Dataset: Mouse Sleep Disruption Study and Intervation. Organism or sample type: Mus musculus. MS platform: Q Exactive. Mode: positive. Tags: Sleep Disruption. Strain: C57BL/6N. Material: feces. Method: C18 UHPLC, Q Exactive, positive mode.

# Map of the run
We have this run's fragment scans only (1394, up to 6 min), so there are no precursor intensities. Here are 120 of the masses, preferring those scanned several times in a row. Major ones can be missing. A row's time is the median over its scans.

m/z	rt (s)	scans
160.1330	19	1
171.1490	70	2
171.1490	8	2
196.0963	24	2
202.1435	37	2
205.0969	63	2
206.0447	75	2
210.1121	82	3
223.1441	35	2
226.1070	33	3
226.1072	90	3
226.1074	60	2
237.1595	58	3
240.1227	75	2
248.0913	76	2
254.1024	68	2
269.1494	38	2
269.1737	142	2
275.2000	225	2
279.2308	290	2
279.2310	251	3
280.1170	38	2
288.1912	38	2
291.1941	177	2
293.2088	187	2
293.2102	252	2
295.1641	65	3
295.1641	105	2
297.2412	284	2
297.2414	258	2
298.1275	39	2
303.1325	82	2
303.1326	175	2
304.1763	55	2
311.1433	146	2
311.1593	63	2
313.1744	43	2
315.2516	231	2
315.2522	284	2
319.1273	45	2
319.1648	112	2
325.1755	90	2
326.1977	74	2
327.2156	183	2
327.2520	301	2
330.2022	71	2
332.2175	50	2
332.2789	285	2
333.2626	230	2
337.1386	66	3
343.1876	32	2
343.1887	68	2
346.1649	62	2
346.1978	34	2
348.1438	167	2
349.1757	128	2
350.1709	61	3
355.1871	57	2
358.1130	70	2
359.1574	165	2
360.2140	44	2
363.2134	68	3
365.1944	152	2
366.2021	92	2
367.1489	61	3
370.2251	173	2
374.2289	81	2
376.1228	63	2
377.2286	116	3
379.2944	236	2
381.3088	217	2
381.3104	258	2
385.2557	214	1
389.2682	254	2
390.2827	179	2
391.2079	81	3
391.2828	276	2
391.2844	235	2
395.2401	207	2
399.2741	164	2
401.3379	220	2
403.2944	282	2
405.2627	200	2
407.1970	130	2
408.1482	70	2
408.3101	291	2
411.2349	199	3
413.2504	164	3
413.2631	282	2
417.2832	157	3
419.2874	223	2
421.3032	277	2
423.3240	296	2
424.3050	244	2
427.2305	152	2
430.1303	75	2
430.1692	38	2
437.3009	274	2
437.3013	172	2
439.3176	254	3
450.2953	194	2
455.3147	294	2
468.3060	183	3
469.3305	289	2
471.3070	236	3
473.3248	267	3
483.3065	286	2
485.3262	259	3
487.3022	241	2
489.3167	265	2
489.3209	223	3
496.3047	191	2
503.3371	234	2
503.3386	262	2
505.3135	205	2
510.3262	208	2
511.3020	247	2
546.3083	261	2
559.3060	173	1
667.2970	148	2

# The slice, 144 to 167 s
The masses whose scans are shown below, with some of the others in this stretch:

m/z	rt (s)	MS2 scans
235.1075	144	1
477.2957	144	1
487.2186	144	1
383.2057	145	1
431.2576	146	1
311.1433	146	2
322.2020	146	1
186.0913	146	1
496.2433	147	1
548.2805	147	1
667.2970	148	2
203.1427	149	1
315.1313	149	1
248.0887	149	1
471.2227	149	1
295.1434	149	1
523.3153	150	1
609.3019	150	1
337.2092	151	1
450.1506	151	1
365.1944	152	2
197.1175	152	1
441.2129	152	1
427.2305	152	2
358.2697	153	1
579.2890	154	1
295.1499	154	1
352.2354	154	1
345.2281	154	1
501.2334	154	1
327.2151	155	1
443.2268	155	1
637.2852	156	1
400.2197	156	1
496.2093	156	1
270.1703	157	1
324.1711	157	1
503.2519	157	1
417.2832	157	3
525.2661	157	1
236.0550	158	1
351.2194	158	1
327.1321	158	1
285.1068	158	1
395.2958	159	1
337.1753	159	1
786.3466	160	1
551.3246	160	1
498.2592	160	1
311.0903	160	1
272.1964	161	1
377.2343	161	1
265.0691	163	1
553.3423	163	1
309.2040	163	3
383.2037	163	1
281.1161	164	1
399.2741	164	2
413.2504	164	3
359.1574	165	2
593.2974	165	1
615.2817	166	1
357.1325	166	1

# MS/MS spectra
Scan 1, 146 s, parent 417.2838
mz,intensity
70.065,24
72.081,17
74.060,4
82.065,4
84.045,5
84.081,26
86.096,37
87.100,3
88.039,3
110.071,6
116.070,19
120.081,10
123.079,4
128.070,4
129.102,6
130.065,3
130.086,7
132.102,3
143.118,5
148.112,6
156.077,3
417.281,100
By mass alone: 148.112 C10H14N+, 143.118 C7H15N2O+, 130.065 C9H8N+, 120.081 C8H10N+, 116.070 C5H10NO2+, 88.039 C3H6NO2+, 86.096 C5H12N+, 84.081 C5H10N+, 84.045 C4H6NO+, 82.065 C5H8N+, 74.060 C3H8NO+, 72.081 C4H10N+, 70.065 C4H8N+.

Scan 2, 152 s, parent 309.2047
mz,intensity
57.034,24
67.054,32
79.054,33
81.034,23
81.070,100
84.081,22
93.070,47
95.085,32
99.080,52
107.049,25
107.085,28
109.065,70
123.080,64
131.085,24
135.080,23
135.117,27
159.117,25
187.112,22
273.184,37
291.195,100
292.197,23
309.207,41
Precursor loses H2O to 291.195, 2 H2O to 273.184. By mass alone: 159.117 C12H15+, 135.117 C10H15+, 131.085 C10H11+, 107.085 C8H11+, 95.085 C7H11+, 93.070 C7H9+, 84.081 C5H10N+, 81.070 C6H9+, 79.054 C6H7+, 67.054 C5H7+, 57.034 C3H5O+.

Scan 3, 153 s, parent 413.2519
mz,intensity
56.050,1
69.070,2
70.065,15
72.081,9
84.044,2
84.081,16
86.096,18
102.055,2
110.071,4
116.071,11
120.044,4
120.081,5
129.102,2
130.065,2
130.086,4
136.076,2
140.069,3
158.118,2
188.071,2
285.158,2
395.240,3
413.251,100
Precursor loses H2O to 395.240. By mass alone: 158.118 C8H16NO2+, 130.065 C9H8N+, 120.081 C8H10N+, 116.071 C5H10NO2+, 102.055 C4H8NO2+, 86.096 C5H12N+, 84.081 C5H10N+, 84.044 C4H6NO+, 72.081 C4H10N+, 70.065 C4H8N+, 69.070 C5H9+, 56.050 C3H6N+.

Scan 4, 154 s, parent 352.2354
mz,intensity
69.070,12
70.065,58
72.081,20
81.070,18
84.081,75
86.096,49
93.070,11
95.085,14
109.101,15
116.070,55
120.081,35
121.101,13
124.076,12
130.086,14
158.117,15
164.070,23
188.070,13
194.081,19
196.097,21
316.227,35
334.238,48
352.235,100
By mass alone: 120.081 C8H10N+, 116.070 C5H10NO2+, 109.101 C8H13+, 95.085 C7H11+, 93.070 C7H9+, 86.096 C5H12N+, 84.081 C5H10N+, 81.070 C6H9+, 72.081 C4H10N+, 70.065 C4H8N+, 69.070 C5H9+.

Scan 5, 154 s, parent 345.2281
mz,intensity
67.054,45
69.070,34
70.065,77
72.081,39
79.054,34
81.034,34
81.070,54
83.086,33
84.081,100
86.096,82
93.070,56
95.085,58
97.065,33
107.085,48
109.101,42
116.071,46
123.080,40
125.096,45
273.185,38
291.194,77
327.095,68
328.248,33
By mass alone: 116.071 C5H10NO2+, 109.101 C8H13+, 107.085 C8H11+, 95.085 C7H11+, 93.070 C7H9+, 86.096 C5H12N+, 84.081 C5H10N+, 83.086 C6H11+, 81.070 C6H9+, 81.034 C5H5O+, 79.054 C6H7+, 72.081 C4H10N+, 70.065 C4H8N+, 69.070 C5H9+, 67.054 C5H7+. Formula candidates: C19H29N4O2+ 0.15.

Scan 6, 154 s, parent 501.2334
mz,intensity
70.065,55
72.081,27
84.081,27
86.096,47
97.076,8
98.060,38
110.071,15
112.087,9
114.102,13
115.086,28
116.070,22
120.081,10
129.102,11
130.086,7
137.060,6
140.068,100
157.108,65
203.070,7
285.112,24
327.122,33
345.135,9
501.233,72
By mass alone: 120.081 C8H10N+, 116.070 C5H10NO2+, 115.086 C5H11N2O+, 97.076 C5H9N2+, 86.096 C5H12N+, 84.081 C5H10N+, 72.081 C4H10N+, 70.065 C4H8N+.

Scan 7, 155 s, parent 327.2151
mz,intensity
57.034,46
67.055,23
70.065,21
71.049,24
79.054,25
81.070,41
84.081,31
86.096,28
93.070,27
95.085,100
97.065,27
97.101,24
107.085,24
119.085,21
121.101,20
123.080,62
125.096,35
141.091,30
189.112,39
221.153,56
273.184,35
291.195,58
Precursor loses 2 H2O to 291.195, 3 H2O to 273.184. By mass alone: 119.085 C9H11+, 107.085 C8H11+, 97.101 C7H13+, 95.085 C7H11+, 93.070 C7H9+, 86.096 C5H12N+, 84.081 C5H10N+, 81.070 C6H9+, 79.054 C6H7+, 71.049 C4H7O+, 70.065 C4H8N+, 67.055 C5H7+, 57.034 C3H5O+.

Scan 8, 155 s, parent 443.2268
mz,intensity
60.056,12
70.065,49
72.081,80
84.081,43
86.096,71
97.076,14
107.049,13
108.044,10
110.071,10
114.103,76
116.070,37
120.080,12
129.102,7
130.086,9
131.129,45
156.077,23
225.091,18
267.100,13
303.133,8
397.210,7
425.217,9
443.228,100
Precursor loses H2O to 425.217. By mass alone: 131.129 C5H15N4+, 120.080 C8H10N+, 116.070 C5H10NO2+, 97.076 C5H9N2+, 86.096 C5H12N+, 84.081 C5H10N+, 72.081 C4H10N+, 70.065 C4H8N+. Formula candidates: C23H31N4O5+ 0.17.

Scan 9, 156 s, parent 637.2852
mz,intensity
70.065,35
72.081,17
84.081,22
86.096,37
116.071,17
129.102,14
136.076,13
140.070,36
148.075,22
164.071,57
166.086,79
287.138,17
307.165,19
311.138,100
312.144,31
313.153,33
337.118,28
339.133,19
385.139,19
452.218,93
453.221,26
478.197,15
Best ion formula, uncertain: C33H41N4O9+.
Peaks: 478.197 C26H28N3O6+; 452.218 C25H30N3O5+; 385.139 C20H21N2O6+; 339.133 C19H19N2O4+; 337.118 C19H17N2O4+; 313.153 C18H21N2O3+; 311.138 C18H19N2O3+; 307.165 C16H23N2O4+; 287.138 C16H19N2O3+; 166.086 C9H12NO2+; 164.071 C9H10NO2+; 148.075 C9H10NO+; 140.070 C7H10NO2+; 136.076 C8H10NO+; 129.102 C6H13N2O+; 116.071 C5H10NO2+; 86.096 C5H12N+; 84.081 C5H10N+; 72.081 C4H10N+; 70.065 C4H8N+

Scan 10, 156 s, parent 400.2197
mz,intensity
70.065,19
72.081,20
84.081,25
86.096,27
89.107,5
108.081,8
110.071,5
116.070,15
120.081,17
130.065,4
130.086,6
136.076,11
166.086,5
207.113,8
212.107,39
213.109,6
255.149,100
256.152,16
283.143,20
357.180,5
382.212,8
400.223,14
Tentatively Val-Ile-Phe, CCC(C)C(NC(=O)C(N)C(C)C)C(=O)NC(Cc1ccccc1)C(=O)O or a related isomer (C20H31N3O4, [M+Na]+). Likely class: Polypeptides. Another ion of the same compound would help confirm this.
Peaks: 400.223 precursor; 357.180 C18H26N2NaO4+; 283.143 C17H19N2O2+; 255.149 C16H19N2O+; 212.107 C14H14NO+; 207.113 C11H15N2O2+; 166.086 C9H12NO2+; 136.076 C8H10NO+; 130.065 C9H8N+; 120.081 C8H10N+; 116.070 C5H10NO2+; 110.071 C5H8N3+; 108.081 C7H10N+; 89.107 C4H13N2+; 86.096 C5H12N+; 84.081 C5H10N+; 72.081 C4H10N+; 70.065 C4H8N+

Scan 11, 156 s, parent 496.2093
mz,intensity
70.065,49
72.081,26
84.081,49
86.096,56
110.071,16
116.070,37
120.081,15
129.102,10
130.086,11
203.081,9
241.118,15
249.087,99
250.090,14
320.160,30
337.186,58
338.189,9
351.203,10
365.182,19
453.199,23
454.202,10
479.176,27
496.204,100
By mass alone: 120.081 C8H10N+, 116.070 C5H10NO2+, 86.096 C5H12N+, 84.081 C5H10N+, 72.081 C4H10N+, 70.065 C4H8N+.

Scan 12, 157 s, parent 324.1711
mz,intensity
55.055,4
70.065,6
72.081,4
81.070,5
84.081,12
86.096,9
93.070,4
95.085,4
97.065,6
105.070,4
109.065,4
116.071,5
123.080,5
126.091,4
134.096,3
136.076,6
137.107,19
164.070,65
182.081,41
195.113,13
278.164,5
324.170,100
By mass alone: 137.107 C8H13N2+, 134.096 C9H12N+, 116.071 C5H10NO2+, 105.070 C8H9+, 95.085 C7H11+, 93.070 C7H9+, 86.096 C5H12N+, 84.081 C5H10N+, 81.070 C6H9+, 72.081 C4H10N+, 70.065 C4H8N+, 55.055 C4H7+.

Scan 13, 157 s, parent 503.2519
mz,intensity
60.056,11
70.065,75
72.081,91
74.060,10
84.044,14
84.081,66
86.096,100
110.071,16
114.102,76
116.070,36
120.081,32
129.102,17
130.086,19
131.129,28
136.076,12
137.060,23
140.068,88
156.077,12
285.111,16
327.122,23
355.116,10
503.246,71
By mass alone: 136.076 C8H10NO+, 131.129 C5H15N4+, 120.081 C8H10N+, 116.070 C5H10NO2+, 86.096 C5H12N+, 84.081 C5H10N+, 84.044 C4H6NO+, 74.060 C3H8NO+, 72.081 C4H10N+, 70.065 C4H8N+.

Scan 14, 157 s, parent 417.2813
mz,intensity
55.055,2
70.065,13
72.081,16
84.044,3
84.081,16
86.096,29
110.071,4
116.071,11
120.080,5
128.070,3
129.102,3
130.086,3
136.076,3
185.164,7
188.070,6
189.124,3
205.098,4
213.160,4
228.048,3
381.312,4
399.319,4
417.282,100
By mass alone: 120.080 C8H10N+, 116.071 C5H10NO2+, 86.096 C5H12N+, 84.081 C5H10N+, 84.044 C4H6NO+, 72.081 C4H10N+, 70.065 C4H8N+, 55.055 C4H7+.

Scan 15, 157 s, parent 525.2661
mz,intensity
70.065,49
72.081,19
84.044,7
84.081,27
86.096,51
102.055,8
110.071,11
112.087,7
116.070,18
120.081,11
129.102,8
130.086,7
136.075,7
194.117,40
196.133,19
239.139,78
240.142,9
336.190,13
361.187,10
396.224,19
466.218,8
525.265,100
Precursor loses C5H7NO3 to 396.224. By mass alone: 120.081 C8H10N+, 116.070 C5H10NO2+, 102.055 C4H8NO2+, 86.096 C5H12N+, 84.081 C5H10N+, 84.044 C4H6NO+, 72.081 C4H10N+, 70.065 C4H8N+.

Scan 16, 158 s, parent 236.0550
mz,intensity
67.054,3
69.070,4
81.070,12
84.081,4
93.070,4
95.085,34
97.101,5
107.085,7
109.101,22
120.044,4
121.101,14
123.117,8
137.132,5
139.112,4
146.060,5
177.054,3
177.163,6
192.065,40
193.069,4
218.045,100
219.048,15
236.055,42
Best ion formula, uncertain: C11H10NO5+.
Peaks: 236.055 precursor; 218.045 C11H8NO4+; 192.065 C10H10NO3+; 146.060 C9H8NO+; 120.044 C7H6NO+

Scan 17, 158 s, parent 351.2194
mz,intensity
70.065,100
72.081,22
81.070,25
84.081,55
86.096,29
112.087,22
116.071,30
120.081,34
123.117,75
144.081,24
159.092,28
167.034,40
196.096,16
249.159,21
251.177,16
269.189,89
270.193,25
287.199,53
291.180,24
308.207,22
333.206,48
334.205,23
By mass alone: 159.092 C10H11N2+, 144.081 C10H10N+, 123.117 C9H15+, 120.081 C8H10N+, 116.071 C5H10NO2+, 86.096 C5H12N+, 84.081 C5H10N+, 81.070 C6H9+, 72.081 C4H10N+, 70.065 C4H8N+.

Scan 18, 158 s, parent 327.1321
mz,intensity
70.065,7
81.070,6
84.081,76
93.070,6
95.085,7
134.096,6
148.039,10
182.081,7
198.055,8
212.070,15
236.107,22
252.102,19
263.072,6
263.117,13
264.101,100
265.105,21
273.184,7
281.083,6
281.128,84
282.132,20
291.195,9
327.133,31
Best ion formula, uncertain: C18H19N2O4+. May be an in-source fragment.
Peaks: 327.133 precursor; 281.128 C17H17N2O2+; 264.101 C17H14NO2+; 263.117 C17H15N2O+; 252.102 C16H14NO2+; 236.107 C16H14NO+; 212.070 C13H10NO2+; 198.055 C12H8NO2+; 182.081 C9H12NO3+; 148.039 C8H6NO2+; 134.096 C9H12N+; 95.085 C7H11+; 93.070 C7H9+; 84.081 C5H10N+; 81.070 C6H9+; 70.065 C4H8N+

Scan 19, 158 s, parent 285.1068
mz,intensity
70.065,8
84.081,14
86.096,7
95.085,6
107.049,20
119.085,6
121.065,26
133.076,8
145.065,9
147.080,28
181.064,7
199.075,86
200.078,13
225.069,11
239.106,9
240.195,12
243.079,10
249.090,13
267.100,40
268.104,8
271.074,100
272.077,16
By mass alone: 133.076 C8H9N2+, 119.085 C9H11+, 95.085 C7H11+, 86.096 C5H12N+, 84.081 C5H10N+, 70.065 C4H8N+.

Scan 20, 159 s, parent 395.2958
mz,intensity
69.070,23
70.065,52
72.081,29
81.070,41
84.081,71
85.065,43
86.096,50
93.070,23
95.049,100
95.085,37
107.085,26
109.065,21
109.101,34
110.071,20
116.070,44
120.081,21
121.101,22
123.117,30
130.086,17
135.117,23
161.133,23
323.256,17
By mass alone: 161.133 C12H17+, 135.117 C10H15+, 123.117 C9H15+, 120.081 C8H10N+, 116.070 C5H10NO2+, 109.101 C8H13+, 107.085 C8H11+, 95.085 C7H11+, 93.070 C7H9+, 86.096 C5H12N+, 84.081 C5H10N+, 81.070 C6H9+, 72.081 C4H10N+, 70.065 C4H8N+, 69.070 C5H9+.

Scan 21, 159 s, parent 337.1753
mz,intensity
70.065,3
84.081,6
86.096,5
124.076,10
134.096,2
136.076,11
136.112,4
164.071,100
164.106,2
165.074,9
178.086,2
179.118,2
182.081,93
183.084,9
Ion C17H25N2O5+, likely [M+H]+ of C17H24N2O5; structure open. This scan alone may not settle the call.
Peaks: 182.081 C9H12NO3+; 164.071 C9H10NO2+; 136.112 C9H14N+; 136.076 C8H10NO+; 124.076 C7H10NO+; 86.096 C5H12N+; 84.081 C5H10N+

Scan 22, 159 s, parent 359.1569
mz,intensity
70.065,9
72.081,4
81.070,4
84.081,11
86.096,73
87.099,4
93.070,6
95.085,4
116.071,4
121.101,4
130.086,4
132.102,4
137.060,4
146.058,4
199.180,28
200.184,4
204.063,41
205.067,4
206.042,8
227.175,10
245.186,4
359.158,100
Ion C17H24N2NaO5+, likely [M+Na]+ of C17H24N2O5; structure open. This scan alone may not settle the call.
Peaks: 359.158 precursor; 206.042 C8H9NNaO4+; 204.063 C9H11NNaO3+; 146.058 C7H9NNaO+; 137.060 C8H9O2+; 132.102 C6H14NO2+; 116.071 C5H10NO2+; 95.085 C7H11+; 93.070 C7H9+; 86.096 C5H12N+; 84.081 C5H10N+; 81.070 C6H9+; 72.081 C4H10N+; 70.065 C4H8N+

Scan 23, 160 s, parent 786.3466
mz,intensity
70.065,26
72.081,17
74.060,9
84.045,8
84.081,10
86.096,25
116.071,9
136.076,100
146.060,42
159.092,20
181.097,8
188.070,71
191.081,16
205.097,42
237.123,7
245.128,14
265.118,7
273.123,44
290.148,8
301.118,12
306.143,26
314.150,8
By mass alone: 159.092 C10H11N2+, 116.071 C5H10NO2+, 86.096 C5H12N+, 84.081 C5H10N+, 84.045 C4H6NO+, 74.060 C3H8NO+, 72.081 C4H10N+, 70.065 C4H8N+.

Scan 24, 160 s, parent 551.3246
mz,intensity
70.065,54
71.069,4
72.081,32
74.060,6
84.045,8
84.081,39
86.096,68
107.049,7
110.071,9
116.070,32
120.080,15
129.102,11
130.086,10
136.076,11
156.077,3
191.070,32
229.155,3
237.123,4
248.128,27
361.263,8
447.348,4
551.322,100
Best ion formula, uncertain: C31H43N4O5+. This scan alone may not settle the call.
Peaks: 551.322 precursor; 361.263 C25H33N2+; 248.128 C14H18NO3+; 237.123 C12H17N2O3+; 229.155 C11H21N2O3+; 191.070 C11H11O3+; 156.077 C6H10N3O2+; 136.076 C8H10NO+; 129.102 C6H13N2O+; 120.080 C8H10N+; 116.070 C5H10NO2+; 110.071 C5H8N3+; 107.049 C7H7O+; 86.096 C5H12N+; 84.081 C5H10N+; 84.045 C4H6NO+; 74.060 C3H8NO+; 72.081 C4H10N+; 70.065 C4H8N+

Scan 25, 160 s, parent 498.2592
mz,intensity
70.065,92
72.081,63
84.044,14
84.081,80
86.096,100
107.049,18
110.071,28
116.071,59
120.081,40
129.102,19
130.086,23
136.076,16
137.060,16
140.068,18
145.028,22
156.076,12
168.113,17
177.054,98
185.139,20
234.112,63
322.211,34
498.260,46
Ion C27H36N3O6+, likely [M+H]+ of C27H35N3O6; structure open. This scan alone may not settle the call.
Peaks: 498.260 precursor; 322.211 C17H28N3O3+; 234.112 C13H16NO3+; 177.054 C10H9O3+; 168.113 C8H14N3O+; 156.076 C6H10N3O2+; 145.028 C9H5O2+; 137.060 C8H9O2+; 136.076 C8H10NO+; 129.102 C6H13N2O+; 120.081 C8H10N+; 116.071 C5H10NO2+; 110.071 C5H8N3+; 107.049 C7H7O+; 86.096 C5H12N+; 84.081 C5H10N+; 84.044 C4H6NO+; 72.081 C4H10N+; 70.065 C4H8N+
Possible structures for C27H35N3O6 [M+H]+ (probability): Di-feruloyl-spermidine, COc1cc(C=CC(=O)NCCCCNCCCNC(=O)C=Cc2ccc(O)c(OC)c2)ccc1O: 10%; COc1cc(C=CC(=O)NCCCN(CCCCN)C(=O)C=Cc2ccc(O)c(OC)c2)ccc1O: 4%; COc1cc(C=CC(=O)NCCCCN(CCCN)C(=O)C=Cc2ccc(O)c(OC)c2)ccc1O: 3%; other: 83%

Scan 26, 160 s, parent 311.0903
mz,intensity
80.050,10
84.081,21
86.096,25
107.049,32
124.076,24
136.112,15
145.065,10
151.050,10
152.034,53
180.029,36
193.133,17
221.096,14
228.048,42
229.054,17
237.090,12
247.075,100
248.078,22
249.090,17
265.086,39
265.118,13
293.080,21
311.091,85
Probably not a sample metabolite as such: calcium adduct ion, CaC12H19N2O5+.

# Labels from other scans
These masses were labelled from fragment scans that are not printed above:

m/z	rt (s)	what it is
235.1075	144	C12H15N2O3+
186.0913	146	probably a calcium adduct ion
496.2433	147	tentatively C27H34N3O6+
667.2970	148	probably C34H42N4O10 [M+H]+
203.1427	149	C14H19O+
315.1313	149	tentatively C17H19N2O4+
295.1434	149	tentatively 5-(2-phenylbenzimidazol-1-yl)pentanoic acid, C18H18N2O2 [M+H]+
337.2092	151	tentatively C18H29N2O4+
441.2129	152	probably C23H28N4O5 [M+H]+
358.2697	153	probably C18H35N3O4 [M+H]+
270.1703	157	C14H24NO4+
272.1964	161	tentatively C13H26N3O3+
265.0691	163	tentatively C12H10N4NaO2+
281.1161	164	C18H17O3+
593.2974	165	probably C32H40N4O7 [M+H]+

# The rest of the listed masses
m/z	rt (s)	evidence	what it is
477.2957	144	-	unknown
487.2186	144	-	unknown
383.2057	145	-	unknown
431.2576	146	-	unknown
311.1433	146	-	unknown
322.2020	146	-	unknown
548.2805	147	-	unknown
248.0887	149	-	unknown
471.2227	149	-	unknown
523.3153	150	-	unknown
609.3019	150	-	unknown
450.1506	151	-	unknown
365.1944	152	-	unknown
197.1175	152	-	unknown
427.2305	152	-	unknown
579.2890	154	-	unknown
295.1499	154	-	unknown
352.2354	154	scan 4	unknown
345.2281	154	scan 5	unknown
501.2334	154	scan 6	unknown
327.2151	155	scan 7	unknown
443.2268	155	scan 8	unknown
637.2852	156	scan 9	tentatively C33H41N4O9+
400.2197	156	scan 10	tentatively Val-Ile-Phe or an isomer, C20H31N3O4 [M+Na]+
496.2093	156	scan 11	unknown
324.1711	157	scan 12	unknown
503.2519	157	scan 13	unknown
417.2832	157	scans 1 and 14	unknown
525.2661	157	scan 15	unknown
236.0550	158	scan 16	tentatively C11H10NO5+
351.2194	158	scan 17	unknown
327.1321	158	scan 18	tentatively C18H19N2O4+
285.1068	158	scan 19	unknown
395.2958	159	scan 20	unknown
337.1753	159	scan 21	probably C17H24N2O5 [M+H]+
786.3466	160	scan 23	unknown
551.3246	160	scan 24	tentatively C31H43N4O5+
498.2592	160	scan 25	probably C27H35N3O6 [M+H]+
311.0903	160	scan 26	probably a calcium adduct ion
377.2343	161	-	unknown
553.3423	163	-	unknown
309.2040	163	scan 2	unknown
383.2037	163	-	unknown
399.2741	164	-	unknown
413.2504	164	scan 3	unknown
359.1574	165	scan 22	probably C17H24N2O5 [M+Na]+
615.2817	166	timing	probably [M+Na]+ of the molecule that gives 593.2974 (C32H40N4O7)
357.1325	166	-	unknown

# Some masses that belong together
- At 165 s, 2 masses probably come from one molecule, C32H40N4O7: 593.2974 [M+H]+ and 615.2817 [M+Na]+.